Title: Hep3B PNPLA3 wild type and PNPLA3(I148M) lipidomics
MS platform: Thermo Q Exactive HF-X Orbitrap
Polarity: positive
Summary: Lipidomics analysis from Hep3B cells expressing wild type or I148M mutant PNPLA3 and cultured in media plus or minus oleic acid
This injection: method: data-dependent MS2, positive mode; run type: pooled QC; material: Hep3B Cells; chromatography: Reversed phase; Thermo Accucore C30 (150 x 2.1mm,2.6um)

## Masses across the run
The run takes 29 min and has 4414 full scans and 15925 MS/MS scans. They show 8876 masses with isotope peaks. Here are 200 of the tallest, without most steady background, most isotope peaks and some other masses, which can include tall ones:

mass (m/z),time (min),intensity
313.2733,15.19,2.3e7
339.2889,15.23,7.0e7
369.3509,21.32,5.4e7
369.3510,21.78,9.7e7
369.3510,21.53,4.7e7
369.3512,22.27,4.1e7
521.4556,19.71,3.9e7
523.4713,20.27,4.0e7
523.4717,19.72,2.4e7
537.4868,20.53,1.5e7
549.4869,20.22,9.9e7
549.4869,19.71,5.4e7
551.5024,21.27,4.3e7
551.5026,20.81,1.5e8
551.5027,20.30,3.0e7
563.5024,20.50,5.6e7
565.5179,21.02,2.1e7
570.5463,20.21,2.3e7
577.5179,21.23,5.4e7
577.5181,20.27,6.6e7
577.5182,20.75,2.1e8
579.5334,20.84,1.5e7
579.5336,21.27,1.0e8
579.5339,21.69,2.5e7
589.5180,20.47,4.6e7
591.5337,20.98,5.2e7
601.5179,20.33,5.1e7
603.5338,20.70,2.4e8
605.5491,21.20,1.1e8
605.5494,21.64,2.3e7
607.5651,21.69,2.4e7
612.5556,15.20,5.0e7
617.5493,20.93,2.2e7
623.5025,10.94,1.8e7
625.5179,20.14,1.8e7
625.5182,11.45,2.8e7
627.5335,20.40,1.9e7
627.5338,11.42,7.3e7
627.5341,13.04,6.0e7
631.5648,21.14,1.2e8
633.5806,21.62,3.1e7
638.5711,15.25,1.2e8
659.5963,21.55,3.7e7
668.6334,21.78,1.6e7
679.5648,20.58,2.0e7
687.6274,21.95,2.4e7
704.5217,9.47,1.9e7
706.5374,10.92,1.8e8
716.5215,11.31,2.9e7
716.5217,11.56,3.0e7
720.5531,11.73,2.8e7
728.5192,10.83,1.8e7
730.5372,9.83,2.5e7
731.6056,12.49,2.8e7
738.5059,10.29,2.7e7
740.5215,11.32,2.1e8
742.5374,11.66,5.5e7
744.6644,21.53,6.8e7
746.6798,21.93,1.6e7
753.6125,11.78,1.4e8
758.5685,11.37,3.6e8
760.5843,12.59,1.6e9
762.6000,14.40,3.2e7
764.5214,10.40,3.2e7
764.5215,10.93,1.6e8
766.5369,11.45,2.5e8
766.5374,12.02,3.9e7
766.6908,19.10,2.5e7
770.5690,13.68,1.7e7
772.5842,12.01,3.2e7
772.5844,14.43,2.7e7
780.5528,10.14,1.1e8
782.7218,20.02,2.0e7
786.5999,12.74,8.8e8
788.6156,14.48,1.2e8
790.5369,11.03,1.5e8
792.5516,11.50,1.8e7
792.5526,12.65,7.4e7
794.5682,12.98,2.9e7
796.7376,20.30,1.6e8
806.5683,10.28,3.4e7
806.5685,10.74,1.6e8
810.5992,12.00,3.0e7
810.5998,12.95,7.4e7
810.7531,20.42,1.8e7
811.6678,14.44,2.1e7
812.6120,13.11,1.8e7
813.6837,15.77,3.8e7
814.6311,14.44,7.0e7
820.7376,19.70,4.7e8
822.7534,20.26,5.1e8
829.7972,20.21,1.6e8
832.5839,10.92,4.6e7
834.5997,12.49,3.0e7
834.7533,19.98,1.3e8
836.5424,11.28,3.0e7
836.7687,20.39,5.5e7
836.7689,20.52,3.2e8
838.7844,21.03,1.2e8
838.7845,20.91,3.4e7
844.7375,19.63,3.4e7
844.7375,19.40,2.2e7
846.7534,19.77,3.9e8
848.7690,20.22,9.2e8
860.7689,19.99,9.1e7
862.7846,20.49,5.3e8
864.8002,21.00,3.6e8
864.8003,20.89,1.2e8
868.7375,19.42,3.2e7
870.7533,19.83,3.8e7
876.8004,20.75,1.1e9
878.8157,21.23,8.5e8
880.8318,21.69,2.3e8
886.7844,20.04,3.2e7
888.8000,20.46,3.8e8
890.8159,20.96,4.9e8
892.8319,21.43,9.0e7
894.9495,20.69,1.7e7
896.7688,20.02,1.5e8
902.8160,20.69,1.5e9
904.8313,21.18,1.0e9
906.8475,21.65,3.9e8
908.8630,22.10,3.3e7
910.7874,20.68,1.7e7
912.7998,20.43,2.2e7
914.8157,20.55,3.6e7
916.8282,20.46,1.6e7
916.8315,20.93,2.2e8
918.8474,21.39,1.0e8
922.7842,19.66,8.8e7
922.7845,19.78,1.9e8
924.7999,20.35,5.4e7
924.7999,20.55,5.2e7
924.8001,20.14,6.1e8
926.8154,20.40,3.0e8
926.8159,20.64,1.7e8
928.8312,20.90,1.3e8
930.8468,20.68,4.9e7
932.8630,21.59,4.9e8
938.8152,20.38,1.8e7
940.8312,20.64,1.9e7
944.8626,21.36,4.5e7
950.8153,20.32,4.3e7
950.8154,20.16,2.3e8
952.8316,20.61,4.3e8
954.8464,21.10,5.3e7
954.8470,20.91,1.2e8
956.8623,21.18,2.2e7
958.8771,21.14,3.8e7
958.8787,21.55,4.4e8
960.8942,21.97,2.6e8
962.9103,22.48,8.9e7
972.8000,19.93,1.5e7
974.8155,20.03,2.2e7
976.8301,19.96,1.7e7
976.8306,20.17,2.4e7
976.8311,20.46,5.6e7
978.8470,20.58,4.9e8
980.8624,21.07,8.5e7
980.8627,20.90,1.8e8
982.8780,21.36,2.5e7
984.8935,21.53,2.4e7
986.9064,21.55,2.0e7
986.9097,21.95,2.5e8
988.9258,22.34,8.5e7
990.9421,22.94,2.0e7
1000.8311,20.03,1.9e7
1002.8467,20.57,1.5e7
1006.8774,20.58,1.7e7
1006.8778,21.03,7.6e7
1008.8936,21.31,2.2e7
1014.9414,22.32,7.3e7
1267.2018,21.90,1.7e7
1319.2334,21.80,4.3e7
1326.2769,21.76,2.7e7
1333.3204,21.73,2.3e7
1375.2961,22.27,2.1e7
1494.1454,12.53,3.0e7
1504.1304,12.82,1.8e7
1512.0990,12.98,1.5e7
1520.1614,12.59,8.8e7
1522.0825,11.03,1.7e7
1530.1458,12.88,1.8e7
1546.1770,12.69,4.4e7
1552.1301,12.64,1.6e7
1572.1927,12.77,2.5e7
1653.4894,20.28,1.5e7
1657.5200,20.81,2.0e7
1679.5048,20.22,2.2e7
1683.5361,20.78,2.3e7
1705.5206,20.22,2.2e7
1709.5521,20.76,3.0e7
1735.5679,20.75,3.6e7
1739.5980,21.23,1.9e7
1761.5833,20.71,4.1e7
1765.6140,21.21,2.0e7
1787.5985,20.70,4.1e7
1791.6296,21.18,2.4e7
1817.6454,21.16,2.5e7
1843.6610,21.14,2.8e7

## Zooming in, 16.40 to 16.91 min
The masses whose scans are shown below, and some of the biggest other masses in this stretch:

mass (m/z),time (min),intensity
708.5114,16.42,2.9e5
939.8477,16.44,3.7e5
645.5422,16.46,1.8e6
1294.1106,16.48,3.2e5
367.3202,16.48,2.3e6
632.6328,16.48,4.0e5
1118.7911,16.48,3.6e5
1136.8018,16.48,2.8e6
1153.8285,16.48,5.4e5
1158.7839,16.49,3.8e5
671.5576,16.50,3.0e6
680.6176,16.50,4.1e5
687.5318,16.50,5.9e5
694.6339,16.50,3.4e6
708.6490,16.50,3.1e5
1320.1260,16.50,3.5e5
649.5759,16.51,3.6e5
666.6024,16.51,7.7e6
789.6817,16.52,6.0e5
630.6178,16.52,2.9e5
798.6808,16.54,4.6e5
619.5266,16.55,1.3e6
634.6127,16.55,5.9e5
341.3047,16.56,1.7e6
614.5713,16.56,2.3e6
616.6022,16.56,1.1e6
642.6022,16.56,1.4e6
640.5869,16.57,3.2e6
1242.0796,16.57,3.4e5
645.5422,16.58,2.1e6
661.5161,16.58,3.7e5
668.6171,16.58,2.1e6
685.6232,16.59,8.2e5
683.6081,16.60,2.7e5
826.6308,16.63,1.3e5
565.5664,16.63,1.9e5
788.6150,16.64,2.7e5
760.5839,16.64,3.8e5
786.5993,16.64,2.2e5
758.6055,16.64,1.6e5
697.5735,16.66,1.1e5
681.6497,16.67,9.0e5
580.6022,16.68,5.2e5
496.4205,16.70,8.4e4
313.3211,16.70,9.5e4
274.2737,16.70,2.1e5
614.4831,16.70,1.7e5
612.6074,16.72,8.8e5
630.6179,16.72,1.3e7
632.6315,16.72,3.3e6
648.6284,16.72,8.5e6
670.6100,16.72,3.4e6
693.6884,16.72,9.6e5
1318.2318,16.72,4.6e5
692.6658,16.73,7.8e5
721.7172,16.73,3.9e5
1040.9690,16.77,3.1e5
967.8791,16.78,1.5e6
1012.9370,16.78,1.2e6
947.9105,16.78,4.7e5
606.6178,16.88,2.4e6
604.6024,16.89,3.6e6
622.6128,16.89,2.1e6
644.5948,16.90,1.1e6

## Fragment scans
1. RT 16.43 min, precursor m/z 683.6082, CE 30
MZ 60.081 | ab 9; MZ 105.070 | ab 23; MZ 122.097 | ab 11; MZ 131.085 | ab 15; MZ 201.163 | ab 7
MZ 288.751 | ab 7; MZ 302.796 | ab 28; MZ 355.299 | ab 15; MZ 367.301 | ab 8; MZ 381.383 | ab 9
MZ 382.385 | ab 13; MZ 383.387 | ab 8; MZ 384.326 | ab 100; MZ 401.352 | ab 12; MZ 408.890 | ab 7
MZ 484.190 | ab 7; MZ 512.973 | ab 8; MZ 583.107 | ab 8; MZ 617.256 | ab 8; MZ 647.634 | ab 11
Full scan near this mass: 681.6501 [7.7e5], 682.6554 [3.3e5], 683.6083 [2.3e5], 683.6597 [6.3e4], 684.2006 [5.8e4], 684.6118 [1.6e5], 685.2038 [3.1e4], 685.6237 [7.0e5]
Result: Neutral losses: HCl to 647.634.

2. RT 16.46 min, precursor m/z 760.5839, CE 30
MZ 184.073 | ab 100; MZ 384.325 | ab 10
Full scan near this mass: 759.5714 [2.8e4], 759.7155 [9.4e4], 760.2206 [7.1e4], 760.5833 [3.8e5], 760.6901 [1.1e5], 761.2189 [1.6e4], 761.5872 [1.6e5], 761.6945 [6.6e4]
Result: Lipid: PC 34:1 (C42H82NO8P, [M+H]+).
Fragment ions:
- 184.073: C5H15NO4P+

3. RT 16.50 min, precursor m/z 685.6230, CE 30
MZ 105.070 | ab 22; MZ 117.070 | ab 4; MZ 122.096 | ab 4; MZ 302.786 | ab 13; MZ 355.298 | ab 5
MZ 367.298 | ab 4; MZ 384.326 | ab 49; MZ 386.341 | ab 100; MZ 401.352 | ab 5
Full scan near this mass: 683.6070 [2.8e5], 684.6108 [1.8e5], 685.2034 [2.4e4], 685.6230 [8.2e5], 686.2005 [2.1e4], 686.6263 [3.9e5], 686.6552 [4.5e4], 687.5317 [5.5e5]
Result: Tentative composition C44H81N2O3+.

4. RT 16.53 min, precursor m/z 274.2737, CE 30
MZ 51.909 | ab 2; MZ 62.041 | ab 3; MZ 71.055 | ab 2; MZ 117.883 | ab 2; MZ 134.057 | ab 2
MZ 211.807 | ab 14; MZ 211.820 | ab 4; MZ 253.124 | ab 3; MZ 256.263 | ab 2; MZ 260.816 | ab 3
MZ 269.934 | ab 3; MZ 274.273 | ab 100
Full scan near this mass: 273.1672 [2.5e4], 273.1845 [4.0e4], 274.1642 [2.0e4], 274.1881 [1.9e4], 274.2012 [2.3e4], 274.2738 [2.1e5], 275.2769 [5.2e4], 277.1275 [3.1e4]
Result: Tentative composition C16H36NO2+.

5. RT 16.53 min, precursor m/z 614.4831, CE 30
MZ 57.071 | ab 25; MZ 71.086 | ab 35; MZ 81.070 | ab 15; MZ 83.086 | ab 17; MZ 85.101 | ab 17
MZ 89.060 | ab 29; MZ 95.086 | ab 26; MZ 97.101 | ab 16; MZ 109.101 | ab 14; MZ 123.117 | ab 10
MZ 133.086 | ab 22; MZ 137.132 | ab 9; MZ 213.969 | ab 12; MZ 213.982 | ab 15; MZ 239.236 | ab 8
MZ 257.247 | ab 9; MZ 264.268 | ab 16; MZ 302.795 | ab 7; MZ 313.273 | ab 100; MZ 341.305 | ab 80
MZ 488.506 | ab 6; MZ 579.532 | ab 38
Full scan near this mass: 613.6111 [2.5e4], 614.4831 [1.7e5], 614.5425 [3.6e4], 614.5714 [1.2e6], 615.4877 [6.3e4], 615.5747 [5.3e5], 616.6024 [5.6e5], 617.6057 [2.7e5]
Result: Tentative composition C31H68NO10+. The call may need more than this one scan. The spectrum may be mixed.

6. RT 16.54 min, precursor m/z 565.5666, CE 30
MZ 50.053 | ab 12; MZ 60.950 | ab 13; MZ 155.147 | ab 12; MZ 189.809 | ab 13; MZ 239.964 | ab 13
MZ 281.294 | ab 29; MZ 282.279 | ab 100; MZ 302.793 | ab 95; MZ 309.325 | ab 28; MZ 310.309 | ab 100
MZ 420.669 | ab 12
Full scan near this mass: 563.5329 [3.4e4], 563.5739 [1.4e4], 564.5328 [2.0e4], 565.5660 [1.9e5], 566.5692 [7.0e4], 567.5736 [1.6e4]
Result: Tentative composition C36H73N2O2+. A better scan would help confirm this.

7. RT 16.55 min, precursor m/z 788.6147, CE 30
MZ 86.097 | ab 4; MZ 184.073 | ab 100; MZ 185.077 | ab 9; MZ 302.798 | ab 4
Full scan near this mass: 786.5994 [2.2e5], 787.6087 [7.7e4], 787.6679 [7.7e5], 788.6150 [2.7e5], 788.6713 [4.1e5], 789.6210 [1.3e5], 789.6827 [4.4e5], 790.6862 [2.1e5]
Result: Lipid PC 36:1 (C44H86NO8P, [M+H]+); chains and positions are not fixed.
Fragment ions:
- 86.097: C5H12N+
- 184.073: C5H15NO4P+

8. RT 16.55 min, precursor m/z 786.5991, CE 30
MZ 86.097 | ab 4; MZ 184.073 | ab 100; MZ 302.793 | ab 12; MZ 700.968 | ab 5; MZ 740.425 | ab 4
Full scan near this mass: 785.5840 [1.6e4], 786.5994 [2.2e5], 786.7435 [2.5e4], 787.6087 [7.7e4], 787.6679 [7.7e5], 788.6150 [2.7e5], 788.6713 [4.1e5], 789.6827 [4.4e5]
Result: PC 36:2, C44H84NO8P, [M+H]+; phosphatidylcholine by its class-specific fragments.
Fragment ions:
- 86.097: C5H12N+
- 184.073: C5H15NO4P+

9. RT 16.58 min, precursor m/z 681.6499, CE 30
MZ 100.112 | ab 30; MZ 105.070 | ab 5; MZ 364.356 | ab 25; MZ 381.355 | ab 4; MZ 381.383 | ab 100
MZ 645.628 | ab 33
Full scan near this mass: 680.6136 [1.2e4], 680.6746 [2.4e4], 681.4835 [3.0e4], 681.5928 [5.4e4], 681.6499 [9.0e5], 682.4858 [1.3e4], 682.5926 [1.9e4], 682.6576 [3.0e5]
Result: Ion formula C42H85N2O4+; adduct and structure open.

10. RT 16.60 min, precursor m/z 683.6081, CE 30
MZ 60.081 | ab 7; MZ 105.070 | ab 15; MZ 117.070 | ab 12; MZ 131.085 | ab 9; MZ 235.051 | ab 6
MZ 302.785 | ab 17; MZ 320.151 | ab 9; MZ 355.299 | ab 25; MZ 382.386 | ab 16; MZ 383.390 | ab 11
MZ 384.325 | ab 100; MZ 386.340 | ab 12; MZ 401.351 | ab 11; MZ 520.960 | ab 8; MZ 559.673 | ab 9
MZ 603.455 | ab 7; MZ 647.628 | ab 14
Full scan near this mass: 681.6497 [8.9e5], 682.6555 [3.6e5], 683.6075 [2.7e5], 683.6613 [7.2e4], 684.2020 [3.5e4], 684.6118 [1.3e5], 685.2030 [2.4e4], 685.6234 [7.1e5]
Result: Tentative formulas, best first: C42H84O4P+ 0.15.

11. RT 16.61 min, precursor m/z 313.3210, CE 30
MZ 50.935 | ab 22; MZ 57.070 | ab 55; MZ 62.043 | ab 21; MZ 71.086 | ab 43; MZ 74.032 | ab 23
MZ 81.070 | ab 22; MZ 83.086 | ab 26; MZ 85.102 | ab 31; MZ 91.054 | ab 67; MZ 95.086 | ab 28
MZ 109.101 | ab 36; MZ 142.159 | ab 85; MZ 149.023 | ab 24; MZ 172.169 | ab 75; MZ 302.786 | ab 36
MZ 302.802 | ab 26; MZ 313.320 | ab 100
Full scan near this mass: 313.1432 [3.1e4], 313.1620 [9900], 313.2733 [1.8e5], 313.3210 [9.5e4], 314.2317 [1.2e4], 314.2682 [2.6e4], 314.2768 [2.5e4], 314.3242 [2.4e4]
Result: Tentative composition C19H41N2O+. The call may need more than this one scan. The spectrum may be mixed.
Possible structures for C19H40N2O [M+H]+ (probability):
- 0.11 CCCCCCCCNCCC(=O)NCCCCCCCC (in silico)
- 0.89 other
Fragment ions:
- 57.070: C4H9+
- 71.086: C5H11+
- 81.070: C6H9+
- 83.086: C6H11+
- 85.102: C6H13+
- 91.054: C7H7+
- 95.086: C7H11+
- 109.101: C8H13+
- 142.159: C9H20N+ (loss of C10H21NO)
- 172.169: C10H22NO+ (loss of C9H19N)
- 313.320: precursor

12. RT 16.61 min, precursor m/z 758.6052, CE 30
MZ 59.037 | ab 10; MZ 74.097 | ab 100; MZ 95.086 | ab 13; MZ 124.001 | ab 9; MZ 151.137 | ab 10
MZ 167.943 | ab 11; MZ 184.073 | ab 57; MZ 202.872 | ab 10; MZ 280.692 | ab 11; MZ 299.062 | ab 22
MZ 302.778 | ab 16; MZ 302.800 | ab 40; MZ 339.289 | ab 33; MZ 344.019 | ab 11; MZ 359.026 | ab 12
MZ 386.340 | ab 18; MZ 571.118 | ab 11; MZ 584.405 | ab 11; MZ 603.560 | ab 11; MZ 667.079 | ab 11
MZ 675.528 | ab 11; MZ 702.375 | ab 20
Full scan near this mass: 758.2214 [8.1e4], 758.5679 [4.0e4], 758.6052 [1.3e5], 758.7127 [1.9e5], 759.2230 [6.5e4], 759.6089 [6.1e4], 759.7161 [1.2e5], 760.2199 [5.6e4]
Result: Tentative composition C43H85NO7P+. The call may need more than this one scan. The spectrum may be mixed.

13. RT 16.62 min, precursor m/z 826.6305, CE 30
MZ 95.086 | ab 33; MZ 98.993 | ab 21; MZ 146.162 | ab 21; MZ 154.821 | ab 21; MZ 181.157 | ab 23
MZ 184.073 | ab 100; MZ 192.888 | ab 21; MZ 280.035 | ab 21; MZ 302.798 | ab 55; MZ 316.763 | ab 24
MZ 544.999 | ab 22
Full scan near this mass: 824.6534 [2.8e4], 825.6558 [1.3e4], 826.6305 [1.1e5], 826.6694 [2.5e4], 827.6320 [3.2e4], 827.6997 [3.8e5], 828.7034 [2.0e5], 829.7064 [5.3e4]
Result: Tentative composition C47H89NO8P+. Much of the strong signal is not assigned to this ion.

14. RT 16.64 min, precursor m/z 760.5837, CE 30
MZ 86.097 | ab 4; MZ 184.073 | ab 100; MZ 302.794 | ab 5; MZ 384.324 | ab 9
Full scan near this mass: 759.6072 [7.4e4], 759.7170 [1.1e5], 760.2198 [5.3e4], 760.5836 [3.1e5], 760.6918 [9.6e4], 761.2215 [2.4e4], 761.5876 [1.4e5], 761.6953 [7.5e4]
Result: PC 34:1, C42H82NO8P, [M+H]+; phosphatidylcholine by its class-specific fragments. Sum composition; the individual chains are not resolved.
Fragment ions:
- 86.097: C5H12N+
- 184.073: C5H15NO4P+

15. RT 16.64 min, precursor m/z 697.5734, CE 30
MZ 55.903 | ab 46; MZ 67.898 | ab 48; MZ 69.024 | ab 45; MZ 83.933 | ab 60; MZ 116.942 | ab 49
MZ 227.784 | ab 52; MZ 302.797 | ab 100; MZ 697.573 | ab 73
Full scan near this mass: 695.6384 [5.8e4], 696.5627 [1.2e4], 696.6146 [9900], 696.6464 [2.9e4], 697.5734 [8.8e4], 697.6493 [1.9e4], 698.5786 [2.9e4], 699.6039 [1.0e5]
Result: Likely inorganic or metal-containing ion.

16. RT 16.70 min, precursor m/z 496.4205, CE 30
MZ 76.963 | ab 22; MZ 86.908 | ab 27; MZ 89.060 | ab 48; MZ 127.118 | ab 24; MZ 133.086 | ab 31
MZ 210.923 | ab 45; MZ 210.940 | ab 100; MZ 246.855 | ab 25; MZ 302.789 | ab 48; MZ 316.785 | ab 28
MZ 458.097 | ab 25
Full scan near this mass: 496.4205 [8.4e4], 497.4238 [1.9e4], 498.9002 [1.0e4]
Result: No annotation.

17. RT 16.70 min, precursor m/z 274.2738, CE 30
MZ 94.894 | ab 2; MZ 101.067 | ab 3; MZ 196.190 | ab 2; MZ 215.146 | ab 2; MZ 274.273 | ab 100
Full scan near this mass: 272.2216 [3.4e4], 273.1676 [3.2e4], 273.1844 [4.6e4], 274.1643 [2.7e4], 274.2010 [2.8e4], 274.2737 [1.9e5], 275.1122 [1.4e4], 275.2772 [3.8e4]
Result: Tentative composition C16H36NO2+. A better scan would help confirm this.

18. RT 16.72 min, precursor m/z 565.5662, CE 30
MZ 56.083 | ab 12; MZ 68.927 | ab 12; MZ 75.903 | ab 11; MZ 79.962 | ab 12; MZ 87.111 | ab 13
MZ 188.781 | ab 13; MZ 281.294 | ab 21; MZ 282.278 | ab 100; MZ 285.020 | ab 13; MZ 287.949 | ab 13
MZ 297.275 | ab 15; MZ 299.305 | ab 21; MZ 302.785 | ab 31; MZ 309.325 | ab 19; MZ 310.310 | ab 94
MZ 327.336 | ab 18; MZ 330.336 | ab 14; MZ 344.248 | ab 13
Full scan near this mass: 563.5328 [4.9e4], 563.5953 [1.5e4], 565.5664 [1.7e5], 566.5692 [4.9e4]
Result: C36H73N2O2+; most likely C36H72N2O2 as [M+H]+. No structure assigned.

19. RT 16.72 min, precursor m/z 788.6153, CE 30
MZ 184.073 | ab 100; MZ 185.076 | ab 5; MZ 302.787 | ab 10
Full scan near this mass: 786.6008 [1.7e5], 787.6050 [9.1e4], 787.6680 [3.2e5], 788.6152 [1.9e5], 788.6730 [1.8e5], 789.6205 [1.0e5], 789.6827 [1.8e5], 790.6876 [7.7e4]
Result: phosphatidylcholine; PC 36:1; C44H86NO8P; [M+H]+. Only the total of carbons and double bonds is known.
Fragment ions:
- 184.073: C5H15NO4P+

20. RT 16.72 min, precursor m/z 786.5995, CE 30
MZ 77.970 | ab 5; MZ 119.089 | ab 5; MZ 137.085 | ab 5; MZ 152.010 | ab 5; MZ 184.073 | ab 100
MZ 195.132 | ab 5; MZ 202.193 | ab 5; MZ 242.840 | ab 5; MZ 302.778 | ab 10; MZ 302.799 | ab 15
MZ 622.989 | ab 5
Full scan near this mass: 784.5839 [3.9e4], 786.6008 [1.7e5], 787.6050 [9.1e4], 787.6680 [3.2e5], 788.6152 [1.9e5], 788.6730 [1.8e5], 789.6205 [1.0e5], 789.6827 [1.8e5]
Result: Level 3: PC 36:2 | C44H84NO8P | [M+H]+. Only the total of carbons and double bonds is known.
Fragment ions:
- 184.073: C5H15NO4P+

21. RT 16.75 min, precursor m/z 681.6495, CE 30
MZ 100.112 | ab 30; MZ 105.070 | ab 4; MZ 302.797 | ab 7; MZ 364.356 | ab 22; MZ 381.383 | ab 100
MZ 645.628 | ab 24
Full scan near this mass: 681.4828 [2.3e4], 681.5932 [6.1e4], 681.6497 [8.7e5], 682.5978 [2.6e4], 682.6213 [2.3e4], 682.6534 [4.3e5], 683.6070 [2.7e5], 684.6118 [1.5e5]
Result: Ion formula C42H85N2O4+; adduct and structure open.

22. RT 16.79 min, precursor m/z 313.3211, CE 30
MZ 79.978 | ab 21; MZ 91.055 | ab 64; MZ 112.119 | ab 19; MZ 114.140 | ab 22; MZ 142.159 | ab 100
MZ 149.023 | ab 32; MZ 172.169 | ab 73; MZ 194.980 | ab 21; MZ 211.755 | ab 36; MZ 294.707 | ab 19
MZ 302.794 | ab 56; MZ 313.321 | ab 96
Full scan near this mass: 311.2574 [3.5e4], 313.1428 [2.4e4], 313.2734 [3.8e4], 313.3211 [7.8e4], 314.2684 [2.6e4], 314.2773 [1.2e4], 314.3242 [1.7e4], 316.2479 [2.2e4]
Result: Tentative composition C19H41N2O+. The call may need more than this one scan.
Possible structures for C19H40N2O [M+H]+ (probability):
- 0.11 CCCCCCCCNCCC(=O)NCCCCCCCC (in silico)
- 0.89 other
Fragment ions:
- 91.055: C7H7+
- 142.159: C9H20N+ (loss of C10H21NO)
- 172.169: C10H22NO+ (loss of C9H19N)
- 313.321: precursor

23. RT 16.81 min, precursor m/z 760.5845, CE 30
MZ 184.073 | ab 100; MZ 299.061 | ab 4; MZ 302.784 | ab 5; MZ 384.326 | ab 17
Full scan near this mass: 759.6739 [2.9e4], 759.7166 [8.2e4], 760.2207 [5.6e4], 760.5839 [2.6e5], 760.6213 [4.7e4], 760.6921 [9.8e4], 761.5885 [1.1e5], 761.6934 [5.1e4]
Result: Level 3: PC 34:1 | C42H82NO8P | [M+H]+. Sum composition; the individual chains are not resolved.
Fragment ions:
- 184.073: C5H15NO4P+

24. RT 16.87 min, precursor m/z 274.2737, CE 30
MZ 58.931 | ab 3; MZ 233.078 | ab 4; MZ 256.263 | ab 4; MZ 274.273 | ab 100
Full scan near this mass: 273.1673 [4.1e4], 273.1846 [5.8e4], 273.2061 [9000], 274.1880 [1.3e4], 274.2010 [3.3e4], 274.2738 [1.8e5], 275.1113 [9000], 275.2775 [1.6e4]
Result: Tentative composition C16H36NO2+.

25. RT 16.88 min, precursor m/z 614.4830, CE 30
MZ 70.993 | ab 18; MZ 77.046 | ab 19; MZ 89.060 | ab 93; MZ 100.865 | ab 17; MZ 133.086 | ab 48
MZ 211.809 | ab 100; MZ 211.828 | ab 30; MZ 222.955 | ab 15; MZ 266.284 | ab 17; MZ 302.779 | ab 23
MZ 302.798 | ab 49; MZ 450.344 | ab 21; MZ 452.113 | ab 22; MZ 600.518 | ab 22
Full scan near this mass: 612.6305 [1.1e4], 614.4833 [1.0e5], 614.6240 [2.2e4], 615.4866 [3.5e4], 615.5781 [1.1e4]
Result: Tentative composition C31H68NO10+. Much of the strong signal is not assigned to this ion.

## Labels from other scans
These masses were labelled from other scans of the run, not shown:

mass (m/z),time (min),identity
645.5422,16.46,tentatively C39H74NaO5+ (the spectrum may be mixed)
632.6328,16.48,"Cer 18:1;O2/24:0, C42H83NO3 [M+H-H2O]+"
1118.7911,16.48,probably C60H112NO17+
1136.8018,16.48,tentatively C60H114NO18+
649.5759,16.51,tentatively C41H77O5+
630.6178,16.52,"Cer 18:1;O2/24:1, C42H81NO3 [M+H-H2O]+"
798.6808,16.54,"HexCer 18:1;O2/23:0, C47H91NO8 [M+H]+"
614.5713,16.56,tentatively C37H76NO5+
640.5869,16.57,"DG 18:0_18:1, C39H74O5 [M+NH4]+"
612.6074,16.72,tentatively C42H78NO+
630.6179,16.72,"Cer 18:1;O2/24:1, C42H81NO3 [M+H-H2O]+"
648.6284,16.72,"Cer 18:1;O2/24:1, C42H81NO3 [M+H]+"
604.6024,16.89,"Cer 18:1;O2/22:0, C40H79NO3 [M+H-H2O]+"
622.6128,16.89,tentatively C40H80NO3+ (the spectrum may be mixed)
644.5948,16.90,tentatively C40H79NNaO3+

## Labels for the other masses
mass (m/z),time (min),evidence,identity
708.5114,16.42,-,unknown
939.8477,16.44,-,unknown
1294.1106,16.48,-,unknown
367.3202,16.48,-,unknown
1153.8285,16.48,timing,probably [M+NH4]+ of the molecule that gives 1136.8018 (tentatively C60H113NO18)
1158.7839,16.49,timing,probably [M+Na]+ of the molecule that gives 1136.8018 (tentatively C60H113NO18)
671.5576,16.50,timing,probably [M+Na]+ of the molecule that gives 649.5759 (tentatively C41H76O5)
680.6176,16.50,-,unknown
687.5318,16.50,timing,probably [M+K]+ of the molecule that gives 649.5759 (tentatively C41H76O5)
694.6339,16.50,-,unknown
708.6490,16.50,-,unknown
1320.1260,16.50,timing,probably [2M+Na]+ of the molecule that gives 649.5759 (tentatively C41H76O5)
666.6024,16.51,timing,probably [M+NH4]+ of the molecule that gives 649.5759 (tentatively C41H76O5)
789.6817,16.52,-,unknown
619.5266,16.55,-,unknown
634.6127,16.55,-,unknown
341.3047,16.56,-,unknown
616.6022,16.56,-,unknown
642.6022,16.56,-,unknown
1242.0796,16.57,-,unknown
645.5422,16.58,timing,probably [M+Na]+ of the molecule that gives 640.5869 (DG 18:0_18:1)
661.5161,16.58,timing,probably [M+K]+ of the molecule that gives 640.5869 (DG 18:0_18:1)
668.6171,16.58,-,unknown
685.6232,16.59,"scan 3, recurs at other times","tentatively C44H81N2O3+ (perhaps background, or a peak's tail)"
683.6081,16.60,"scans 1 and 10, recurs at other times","unknown (perhaps background, or a peak's tail)"
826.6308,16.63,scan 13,tentatively C47H89NO8P+ (the spectrum may be mixed)
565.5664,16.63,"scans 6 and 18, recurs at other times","probably C36H72N2O2 [M+H]+ (perhaps background, or a peak's tail)"
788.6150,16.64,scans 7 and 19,"PC 36:1, C44H86NO8P [M+H]+"
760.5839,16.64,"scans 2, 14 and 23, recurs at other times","PC 34:1, C42H82NO8P [M+H]+ (perhaps background, or a peak's tail)"
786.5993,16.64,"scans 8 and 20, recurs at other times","PC 36:2, C44H84NO8P [M+H]+ (perhaps background, or a peak's tail)"
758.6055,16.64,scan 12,tentatively C43H85NO7P+ (the spectrum may be mixed)
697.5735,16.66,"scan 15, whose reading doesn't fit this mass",unknown
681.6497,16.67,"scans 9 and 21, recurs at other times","probably C42H85N2O4+ (perhaps background, or a peak's tail)"
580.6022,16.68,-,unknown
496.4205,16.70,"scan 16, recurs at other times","unknown (perhaps background, or a peak's tail)"
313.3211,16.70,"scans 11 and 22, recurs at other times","tentatively C19H41N2O+ (the spectrum may be mixed) (perhaps background, or a peak's tail)"
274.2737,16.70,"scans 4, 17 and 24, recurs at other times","tentatively C16H36NO2+ (perhaps background, or a peak's tail)"
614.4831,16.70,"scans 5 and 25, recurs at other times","tentatively C31H68NO10+ (the spectrum may be mixed) (perhaps background, or a peak's tail)"
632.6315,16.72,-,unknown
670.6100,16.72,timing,probably [M+Na]+ of the molecule that gives 648.6284 (Cer 18:1;O2/24:1)
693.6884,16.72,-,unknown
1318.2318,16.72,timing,probably [2M+Na]+ of the molecule that gives 648.6284 (Cer 18:1;O2/24:1)
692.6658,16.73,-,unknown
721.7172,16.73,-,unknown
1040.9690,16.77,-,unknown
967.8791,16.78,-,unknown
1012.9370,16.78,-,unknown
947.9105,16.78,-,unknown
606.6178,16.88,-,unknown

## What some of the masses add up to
- At 16.48 min, 3 masses probably come from one molecule, C60H113NO18: 1136.8018 [M+H]+, 1158.7839 [M+Na]+ and 1153.8285 [M+NH4]+.
- At 16.51 min, 5 masses probably come from one molecule, C41H76O5: 649.5759 [M+H]+, 671.5576 [M+Na]+, 666.6024 [M+NH4]+, 687.5318 [M+K]+ and 1320.1260 [2M+Na]+.
- At 16.57 min, 3 masses probably come from one molecule, DG 18:0_18:1 (C39H74O5): 640.5869 [M+NH4]+, 645.5422 [M+Na]+ and 661.5161 [M+K]+.
- At 16.72 min, 3 masses probably come from one molecule, Cer 18:1;O2/24:1 (C42H81NO3): 648.6284 [M+H]+, 670.6100 [M+Na]+ and 1318.2318 [2M+Na]+.